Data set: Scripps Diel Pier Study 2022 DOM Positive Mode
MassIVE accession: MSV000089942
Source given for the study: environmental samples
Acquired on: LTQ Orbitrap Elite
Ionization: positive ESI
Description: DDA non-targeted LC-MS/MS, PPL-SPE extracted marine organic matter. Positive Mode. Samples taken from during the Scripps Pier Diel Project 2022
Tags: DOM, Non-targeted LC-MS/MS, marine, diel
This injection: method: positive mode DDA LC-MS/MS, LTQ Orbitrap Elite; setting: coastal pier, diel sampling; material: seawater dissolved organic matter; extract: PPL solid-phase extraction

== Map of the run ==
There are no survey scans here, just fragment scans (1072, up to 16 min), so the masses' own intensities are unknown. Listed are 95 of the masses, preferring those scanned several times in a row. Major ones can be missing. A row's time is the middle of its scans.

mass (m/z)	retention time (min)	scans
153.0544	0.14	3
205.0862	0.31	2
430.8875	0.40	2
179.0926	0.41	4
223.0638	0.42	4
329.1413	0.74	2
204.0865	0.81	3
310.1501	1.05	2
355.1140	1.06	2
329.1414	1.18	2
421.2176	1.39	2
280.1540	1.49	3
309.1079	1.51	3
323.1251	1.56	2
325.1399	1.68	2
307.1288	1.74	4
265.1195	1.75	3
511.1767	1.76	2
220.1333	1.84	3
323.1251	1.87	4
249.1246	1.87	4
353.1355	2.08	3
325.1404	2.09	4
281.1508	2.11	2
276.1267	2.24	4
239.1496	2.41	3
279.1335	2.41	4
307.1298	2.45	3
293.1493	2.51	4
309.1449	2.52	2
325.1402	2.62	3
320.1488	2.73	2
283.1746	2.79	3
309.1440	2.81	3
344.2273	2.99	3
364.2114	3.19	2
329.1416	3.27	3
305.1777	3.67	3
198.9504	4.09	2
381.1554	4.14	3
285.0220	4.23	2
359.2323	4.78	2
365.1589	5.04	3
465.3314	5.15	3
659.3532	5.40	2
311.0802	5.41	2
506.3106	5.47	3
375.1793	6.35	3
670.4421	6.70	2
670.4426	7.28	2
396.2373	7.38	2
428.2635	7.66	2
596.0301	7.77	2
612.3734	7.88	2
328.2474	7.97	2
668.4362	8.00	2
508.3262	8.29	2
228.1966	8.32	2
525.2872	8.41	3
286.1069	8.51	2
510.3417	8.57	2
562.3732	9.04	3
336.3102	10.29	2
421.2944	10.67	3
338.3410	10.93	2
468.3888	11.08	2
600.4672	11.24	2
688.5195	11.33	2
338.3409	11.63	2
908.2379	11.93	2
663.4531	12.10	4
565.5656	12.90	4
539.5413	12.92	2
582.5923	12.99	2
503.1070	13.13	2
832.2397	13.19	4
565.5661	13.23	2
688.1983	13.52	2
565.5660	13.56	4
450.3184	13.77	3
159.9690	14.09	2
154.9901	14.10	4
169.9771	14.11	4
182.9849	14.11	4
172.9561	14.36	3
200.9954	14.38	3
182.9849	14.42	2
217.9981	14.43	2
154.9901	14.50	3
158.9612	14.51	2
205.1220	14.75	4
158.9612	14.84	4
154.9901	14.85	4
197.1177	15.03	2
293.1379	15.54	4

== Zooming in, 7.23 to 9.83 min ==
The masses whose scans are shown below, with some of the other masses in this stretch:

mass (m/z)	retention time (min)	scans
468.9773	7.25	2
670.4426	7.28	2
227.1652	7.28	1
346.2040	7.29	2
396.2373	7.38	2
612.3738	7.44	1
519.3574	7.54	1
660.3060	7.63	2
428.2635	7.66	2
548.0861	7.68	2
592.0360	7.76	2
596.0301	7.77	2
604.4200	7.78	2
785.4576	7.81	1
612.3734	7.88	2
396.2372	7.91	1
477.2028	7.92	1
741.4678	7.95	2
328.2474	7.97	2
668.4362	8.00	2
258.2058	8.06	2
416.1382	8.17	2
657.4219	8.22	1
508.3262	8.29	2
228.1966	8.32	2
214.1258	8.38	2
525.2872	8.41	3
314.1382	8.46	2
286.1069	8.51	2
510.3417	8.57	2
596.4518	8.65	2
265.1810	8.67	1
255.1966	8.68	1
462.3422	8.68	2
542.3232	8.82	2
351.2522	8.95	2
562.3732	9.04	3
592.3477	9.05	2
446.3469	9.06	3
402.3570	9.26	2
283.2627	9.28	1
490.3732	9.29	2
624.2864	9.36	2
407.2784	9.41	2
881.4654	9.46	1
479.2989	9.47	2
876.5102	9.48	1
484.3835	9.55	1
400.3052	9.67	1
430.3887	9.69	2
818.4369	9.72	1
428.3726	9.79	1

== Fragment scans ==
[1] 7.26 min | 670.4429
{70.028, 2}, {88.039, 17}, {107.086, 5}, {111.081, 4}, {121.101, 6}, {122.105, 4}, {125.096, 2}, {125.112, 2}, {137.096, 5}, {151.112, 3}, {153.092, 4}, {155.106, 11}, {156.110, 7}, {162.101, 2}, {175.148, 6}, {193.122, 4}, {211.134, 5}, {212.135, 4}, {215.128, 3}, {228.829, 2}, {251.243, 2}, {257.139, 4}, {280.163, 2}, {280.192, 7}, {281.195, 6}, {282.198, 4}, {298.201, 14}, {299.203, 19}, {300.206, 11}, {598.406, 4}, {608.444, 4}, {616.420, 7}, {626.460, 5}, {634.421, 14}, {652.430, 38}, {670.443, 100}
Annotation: Tentative composition C36H62NO10+. The selected precursor is its M+2 isotope peak.

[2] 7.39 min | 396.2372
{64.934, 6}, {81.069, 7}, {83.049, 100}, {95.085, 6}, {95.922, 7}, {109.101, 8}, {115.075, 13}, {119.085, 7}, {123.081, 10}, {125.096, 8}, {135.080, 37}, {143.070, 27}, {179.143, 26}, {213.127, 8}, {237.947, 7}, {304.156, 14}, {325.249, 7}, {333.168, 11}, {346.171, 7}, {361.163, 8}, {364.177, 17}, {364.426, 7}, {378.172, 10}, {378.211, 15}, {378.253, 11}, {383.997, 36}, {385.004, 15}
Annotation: Tentative composition C21H34NO6+.
Peak formulas, by exact mass: m/z 81.069 C6H9+ | m/z 83.049 C5H7O+ | m/z 95.085 C7H11+ | m/z 109.101 C8H13+ | m/z 115.075 C6H11O2+ | m/z 119.085 C9H11+ | m/z 123.081 C8H11O+ | m/z 125.096 C8H13O+ | m/z 135.080 C9H11O+ | m/z 143.070 C7H11O3+ | m/z 179.143 C12H19O+ | m/z 213.127 C15H17O+ | m/z 333.168 C19H25O5+

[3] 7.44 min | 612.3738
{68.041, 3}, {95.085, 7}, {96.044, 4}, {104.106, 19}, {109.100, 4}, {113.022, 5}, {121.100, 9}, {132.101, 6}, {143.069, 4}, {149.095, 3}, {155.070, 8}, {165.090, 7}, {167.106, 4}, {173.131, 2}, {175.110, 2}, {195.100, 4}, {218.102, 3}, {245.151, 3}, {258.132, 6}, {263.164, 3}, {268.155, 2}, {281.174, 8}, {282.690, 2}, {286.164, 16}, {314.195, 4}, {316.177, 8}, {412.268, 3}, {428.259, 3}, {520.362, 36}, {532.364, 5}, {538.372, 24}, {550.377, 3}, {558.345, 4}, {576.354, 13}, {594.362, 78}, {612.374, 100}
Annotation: Tentative composition C32H54NO10+. A better scan would help confirm this.
Peak formulas, by exact mass: m/z 95.085 C7H11+ | m/z 96.044 C5H6NO+ | m/z 104.106 C5H14NO+ | m/z 109.100 C8H13+ | m/z 113.022 C5H5O3+ | m/z 121.100 C9H13+ | m/z 132.101 C6H14NO2+ | m/z 155.070 C8H11O3+ | m/z 165.090 C10H13O2+ | m/z 167.106 C10H15O2+ | m/z 218.102 C9H16NO5+ | m/z 245.151 C16H21O2+ | m/z 258.132 C12H20NO5+ | m/z 263.164 C16H23O3+ | m/z 281.174 C16H25O4+ | m/z 286.164 C14H24NO5+ | m/z 314.195 C16H28NO5+ | m/z 412.268 C22H38NO6+ | m/z 520.362 C30H50NO6+ (loss of C2H4O4) | m/z 538.372 C30H52NO7+ (loss of C2H2O3) | m/z 594.362 C32H52NO9+ (loss of H2O) | m/z 612.374 C32H54NO10+ precursor

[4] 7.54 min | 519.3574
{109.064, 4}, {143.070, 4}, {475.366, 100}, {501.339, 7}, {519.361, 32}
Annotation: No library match. Candidate ion formulas, none certain: C31H52O4P+ 0.61; C33H47N2O3+ 0.38. If right, neutral C31H51O4P, [M+H]+. Neutral losses: CO2 to 475.366.

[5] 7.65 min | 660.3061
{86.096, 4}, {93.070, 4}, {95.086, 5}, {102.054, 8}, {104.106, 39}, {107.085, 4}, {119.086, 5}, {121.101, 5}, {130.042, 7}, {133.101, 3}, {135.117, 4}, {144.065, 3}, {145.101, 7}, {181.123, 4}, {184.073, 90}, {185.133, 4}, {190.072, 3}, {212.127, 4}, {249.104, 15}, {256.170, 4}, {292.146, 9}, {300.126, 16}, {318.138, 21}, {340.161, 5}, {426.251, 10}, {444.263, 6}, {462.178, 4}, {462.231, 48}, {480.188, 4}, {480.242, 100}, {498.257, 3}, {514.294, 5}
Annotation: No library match. No confident formula. Neutral losses: C6H12O6 to 480.242. By mass alone: 104.106 C5H14NO+, 102.054 C4H8NO2+. Often a marker: 104.106 (choline); isomers are possible.

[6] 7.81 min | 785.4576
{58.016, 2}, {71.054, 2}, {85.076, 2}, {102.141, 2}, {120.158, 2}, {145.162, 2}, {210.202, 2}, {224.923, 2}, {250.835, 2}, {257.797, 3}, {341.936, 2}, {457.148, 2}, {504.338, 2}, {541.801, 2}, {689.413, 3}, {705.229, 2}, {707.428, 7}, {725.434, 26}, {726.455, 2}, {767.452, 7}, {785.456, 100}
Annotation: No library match. No confident formula. Neutral losses: C2H4O2 to 725.434. By mass alone: 85.076 C4H9N2+.

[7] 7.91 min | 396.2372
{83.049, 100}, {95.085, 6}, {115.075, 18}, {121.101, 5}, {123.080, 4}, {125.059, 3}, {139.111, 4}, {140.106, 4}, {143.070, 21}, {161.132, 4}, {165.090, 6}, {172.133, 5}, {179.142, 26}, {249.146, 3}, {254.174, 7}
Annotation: Tentative composition C21H34NO6+.
Peak formulas, by exact mass: m/z 83.049 C5H7O+ | m/z 95.085 C7H11+ | m/z 115.075 C6H11O2+ | m/z 121.101 C9H13+ | m/z 123.080 C8H11O+ | m/z 139.111 C9H15O+ | m/z 140.106 C8H14NO+ | m/z 143.070 C7H11O3+ | m/z 165.090 C10H13O2+ | m/z 172.133 C9H18NO2+ | m/z 179.142 C12H19O+ | m/z 254.174 C14H24NO3+

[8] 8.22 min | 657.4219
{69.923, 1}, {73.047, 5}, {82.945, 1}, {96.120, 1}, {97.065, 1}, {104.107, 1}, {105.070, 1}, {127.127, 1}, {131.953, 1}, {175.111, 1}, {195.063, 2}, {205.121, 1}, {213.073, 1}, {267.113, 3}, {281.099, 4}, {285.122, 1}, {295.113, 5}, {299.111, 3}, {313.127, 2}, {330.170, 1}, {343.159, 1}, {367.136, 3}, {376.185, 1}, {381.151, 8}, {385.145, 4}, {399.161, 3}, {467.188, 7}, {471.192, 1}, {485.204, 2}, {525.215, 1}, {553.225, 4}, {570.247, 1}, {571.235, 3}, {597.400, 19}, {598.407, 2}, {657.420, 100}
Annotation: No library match. No confident formula. Neutral losses: C2H4O2 to 597.400. By mass alone: 97.065 C6H9O+.

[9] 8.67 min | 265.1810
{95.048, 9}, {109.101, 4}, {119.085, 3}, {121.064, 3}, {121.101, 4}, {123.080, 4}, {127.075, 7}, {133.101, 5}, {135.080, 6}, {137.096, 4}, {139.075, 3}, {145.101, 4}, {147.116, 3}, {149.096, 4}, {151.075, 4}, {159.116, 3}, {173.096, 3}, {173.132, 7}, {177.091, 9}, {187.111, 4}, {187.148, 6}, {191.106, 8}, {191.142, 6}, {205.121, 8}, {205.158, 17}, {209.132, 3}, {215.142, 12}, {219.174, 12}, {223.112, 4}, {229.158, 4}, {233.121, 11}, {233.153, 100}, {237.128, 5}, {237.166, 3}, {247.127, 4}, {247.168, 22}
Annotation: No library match. No confident formula. Neutral losses: CH2O2 to 219.174. By mass alone: 173.132 C13H17+, 135.080 C9H11O+, 127.075 C7H11O2+.

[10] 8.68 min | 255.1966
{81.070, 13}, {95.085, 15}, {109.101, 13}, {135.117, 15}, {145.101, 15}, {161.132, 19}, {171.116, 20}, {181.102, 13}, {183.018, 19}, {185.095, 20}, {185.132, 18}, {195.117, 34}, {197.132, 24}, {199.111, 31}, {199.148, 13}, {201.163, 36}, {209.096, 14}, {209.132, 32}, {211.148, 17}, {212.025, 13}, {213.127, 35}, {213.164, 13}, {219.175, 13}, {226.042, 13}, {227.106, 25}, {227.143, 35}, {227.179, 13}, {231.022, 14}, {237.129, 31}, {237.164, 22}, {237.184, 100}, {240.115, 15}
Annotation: Ion C15H27O3+, likely [M+H]+ of C15H26O3; structure open.

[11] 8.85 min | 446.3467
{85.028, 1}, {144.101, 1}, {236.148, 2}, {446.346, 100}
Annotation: Ion C24H48NO6+, likely [M+H]+ of C24H47NO6; structure open.
Peak formulas, by exact mass: m/z 85.028 C4H5O2+ | m/z 144.101 C7H14NO2+ | m/z 236.148 C10H22NO5+ | m/z 446.346 C24H48NO6+ precursor

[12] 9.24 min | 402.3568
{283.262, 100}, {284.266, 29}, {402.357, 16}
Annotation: Likely 2-hexadecanoyloxyethyl-bis(2-hydroxyethyl)-methylazanium, CCCCCCCCCCCCCCCC(=O)OCC[N+](C)(CCO)CCO or a close isomer (C23H48NO4, [M]+).
Peak formulas, by exact mass: m/z 283.262 C18H35O2+ | m/z 402.357 C23H48NO4+ precursor

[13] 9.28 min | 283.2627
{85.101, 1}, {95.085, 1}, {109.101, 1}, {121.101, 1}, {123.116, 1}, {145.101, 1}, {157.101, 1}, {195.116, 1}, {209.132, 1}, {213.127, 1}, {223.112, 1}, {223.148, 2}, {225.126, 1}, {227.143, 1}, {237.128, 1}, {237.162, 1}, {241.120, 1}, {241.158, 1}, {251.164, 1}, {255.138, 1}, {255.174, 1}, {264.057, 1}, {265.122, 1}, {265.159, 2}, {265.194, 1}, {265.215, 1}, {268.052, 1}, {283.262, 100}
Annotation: Tentative composition C18H35O2+. Possibly formed in the source.

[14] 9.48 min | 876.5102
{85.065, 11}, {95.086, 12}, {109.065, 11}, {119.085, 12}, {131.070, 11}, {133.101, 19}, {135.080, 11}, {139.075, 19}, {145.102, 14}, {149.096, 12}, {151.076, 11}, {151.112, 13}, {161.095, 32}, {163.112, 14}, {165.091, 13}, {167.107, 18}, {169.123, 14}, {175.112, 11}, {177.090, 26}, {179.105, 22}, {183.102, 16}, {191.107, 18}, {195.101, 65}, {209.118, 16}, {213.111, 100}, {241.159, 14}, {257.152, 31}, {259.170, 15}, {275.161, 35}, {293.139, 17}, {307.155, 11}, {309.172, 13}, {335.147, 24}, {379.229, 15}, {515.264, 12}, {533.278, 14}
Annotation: Likely pectenotoxin 2, CC1=CC(C)CC2(C)CCC(O2)C23CCC(C)(CC(O2)C2OC(C)(CC2=O)C(O)C2CCC4(CCCC(O4)C(C)C(=O)OC4CC(C5(O)OCCC(C)C5O)OC4C=C1)O2)O3 or a close isomer (C47H70O14, [M+NH4]+). Likely class: Macrolides and analogues.
Candidates for C47H70O14 [M+NH4]+, with the chance of each: pectenotoxin 2, CC1=CC(C)CC2(C)CCC(O2)C23CCC(C)(CC(O2)C2OC(C)(CC2=O)C(O)C2CCC4(CCCC(O4)C(C)C(=O)OC4CC(C5(O)OCCC(C)C5O)OC4C=C1)O2)O3, p=0.46 | CC1=CC(C)CC2(C)CCC(O2)C23CCC(C)(CC(O2)C2OC(C)(CC2=O)C2OC4(CCCC(O4)C(C)C(=O)OC4CC(C5(O)OCCC(C)C5O)OC4C=C1)CCC2O)O3, p=0.10 | not listed, p=0.44
Peak formulas, by exact mass: m/z 85.065 C5H9O+ | m/z 95.086 C7H11+ | m/z 109.065 C7H9O+ | m/z 119.085 C9H11+ | m/z 131.070 C6H11O3+ | m/z 133.101 C10H13+ | m/z 135.080 C9H11O+ | m/z 139.075 C8H11O2+ | m/z 149.096 C10H13O+ | m/z 151.076 C9H11O2+ | m/z 151.112 C10H15O+ | m/z 161.095 C11H13O+ | m/z 163.112 C11H15O+ | m/z 167.107 C10H15O2+ | m/z 177.090 C11H13O2+ | m/z 179.105 C11H15O2+ | m/z 183.102 C10H15O3+ | m/z 195.101 C11H15O3+ | m/z 213.111 C11H17O4+ | m/z 257.152 C17H21O2+ | m/z 293.139 C19H19NO2+• | m/z 307.155 C20H21NO2+• | m/z 309.172 C20H23NO2+• | m/z 335.147 C18H23O6+ | m/z 379.229 C28H29N+• | m/z 515.264 C29H39O8+ | m/z 533.278 C22H45O14+

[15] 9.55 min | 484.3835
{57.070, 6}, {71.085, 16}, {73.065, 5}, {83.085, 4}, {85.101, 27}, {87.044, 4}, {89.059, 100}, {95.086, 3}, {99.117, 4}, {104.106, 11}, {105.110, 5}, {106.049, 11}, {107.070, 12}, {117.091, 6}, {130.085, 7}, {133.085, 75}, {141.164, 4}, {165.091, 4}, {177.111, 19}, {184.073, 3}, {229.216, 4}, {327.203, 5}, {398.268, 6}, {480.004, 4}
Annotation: [M+NH4]+ of C24H50O8; a weak lead is CCCCCCCCCCOCCOCCOCCOCCOCCOCCOCCO or something close to it. Likely class: Organooxygen compounds.
Peak formulas, by exact mass: m/z 57.070 C4H9+ | m/z 71.085 C5H11+ | m/z 73.065 C4H9O+ | m/z 85.101 C6H13+ | m/z 87.044 C4H7O2+ | m/z 89.059 C4H9O2+ | m/z 99.117 C7H15+ | m/z 107.070 C4H11O3+ | m/z 117.091 C6H13O2+ | m/z 133.085 C6H13O3+ | m/z 177.111 C8H17O4+ | m/z 229.216 C14H29O2+

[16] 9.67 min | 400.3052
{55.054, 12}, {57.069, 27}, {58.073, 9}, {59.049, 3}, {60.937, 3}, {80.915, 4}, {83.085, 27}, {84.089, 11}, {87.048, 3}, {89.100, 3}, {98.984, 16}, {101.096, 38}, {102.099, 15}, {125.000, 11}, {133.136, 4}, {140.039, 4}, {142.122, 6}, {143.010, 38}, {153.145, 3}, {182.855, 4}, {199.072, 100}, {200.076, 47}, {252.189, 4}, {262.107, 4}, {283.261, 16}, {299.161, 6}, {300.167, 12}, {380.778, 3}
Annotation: Ion C22H42NO5+, likely [M+NH4]+ of C22H38O5; structure open.

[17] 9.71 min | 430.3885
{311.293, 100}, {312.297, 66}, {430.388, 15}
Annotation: [M]+ of C25H52NO4; a weak lead is bis(2-hydroxyethyl)-methyl-(2-octadecanoyloxyethyl)azanium, CCCCCCCCCCCCCCCCCC(=O)OCC[N+](C)(CCO)CCO or something close to it.
Peak formulas, by exact mass: m/z 311.293 C20H39O2+ | m/z 430.388 C25H52NO4+ precursor

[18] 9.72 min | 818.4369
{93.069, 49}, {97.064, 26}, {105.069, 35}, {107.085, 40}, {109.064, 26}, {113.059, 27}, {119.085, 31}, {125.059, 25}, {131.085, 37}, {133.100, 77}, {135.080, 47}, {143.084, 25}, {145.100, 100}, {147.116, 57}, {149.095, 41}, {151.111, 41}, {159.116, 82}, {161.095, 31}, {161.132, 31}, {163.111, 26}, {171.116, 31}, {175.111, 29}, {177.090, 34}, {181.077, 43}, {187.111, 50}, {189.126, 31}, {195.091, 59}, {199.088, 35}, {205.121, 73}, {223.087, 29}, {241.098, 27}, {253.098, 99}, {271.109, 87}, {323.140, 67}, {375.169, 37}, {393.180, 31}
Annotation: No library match. No confident formula. By mass alone: 171.116 C13H15+, 163.111 C11H15O+, 161.132 C12H17+, 159.116 C12H15+, 151.111 C10H15O+, 149.095 C10H13O+, 147.116 C11H15+, 145.100 C11H13+, 143.084 C11H11+, 135.080 C9H11O+, 133.100 C10H13+, 131.085 C10H11+, 125.059 C7H9O2+, 119.085 C9H11+, 107.085 C8H11+, 105.069 C8H9+, 93.069 C7H9+.

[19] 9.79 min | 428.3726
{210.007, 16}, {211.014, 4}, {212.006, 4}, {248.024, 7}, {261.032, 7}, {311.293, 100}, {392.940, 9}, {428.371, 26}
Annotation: Tentative composition C25H50NO4+.
Peak formulas, by exact mass: m/z 311.293 C20H39O2+ | m/z 428.371 C25H50NO4+ precursor

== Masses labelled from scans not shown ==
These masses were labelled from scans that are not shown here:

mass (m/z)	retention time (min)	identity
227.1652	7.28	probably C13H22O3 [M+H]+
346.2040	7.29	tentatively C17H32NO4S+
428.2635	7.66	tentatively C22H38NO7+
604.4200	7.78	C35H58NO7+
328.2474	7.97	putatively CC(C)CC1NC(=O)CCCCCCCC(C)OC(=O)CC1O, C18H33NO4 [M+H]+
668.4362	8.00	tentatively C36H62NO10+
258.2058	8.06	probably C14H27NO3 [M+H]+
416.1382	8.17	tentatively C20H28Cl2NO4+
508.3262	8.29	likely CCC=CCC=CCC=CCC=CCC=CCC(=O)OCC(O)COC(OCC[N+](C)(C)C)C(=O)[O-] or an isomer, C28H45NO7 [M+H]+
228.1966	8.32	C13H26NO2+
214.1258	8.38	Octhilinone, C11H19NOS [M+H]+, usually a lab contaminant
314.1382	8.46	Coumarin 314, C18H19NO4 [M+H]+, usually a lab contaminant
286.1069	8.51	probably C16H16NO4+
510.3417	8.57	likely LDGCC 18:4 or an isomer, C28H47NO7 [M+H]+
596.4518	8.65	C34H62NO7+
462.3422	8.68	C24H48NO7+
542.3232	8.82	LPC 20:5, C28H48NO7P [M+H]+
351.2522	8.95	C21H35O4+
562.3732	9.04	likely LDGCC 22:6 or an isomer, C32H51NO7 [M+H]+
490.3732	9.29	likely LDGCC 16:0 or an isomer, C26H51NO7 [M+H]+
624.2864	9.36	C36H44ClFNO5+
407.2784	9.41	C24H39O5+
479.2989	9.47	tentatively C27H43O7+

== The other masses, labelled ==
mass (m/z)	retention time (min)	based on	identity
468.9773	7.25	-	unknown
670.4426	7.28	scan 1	perhaps an isotope peak of C36H62NO10+
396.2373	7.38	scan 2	tentatively C21H34NO6+
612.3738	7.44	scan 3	tentatively C32H54NO10+
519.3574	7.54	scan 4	unknown
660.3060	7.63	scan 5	unknown
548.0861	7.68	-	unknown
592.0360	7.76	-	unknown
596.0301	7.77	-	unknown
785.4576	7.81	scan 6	unknown
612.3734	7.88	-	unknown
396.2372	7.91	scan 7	tentatively C21H34NO6+
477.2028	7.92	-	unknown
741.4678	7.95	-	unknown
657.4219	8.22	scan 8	unknown
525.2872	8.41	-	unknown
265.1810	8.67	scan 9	unknown
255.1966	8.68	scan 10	probably C15H26O3 [M+H]+
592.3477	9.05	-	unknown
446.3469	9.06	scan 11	probably C24H47NO6 [M+H]+
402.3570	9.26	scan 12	likely 2-hexadecanoyloxyethyl-bis(2-hydroxyethyl)-methylazanium or an isomer, C23H48NO4 [M]+, usually a lab contaminant
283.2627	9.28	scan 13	tentatively C18H35O2+
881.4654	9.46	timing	probably [M+Na]+ of the molecule that gives 876.5102 (likely pectenotoxin 2 or an isomer)
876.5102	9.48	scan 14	likely pectenotoxin 2 or an isomer, C47H70O14 [M+NH4]+
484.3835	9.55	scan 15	tentatively CCCCCCCCCCOCCOCCOCCOCCOCCOCCOCCO or an isomer, C24H50O8 [M+NH4]+, usually a lab contaminant
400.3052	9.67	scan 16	probably C22H38O5 [M+NH4]+
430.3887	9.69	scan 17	tentatively bis(2-hydroxyethyl)-methyl-(2-octadecanoyloxyethyl)azanium or an isomer, C25H52NO4 [M]+, usually a lab contaminant
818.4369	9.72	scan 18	unknown
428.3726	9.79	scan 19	tentatively C25H50NO4+

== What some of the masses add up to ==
- At 9.48 min, 2 masses probably come from one molecule, likely pectenotoxin 2 or an isomer (C47H70O14): 876.5102 [M+NH4]+ and 881.4654 [M+Na]+.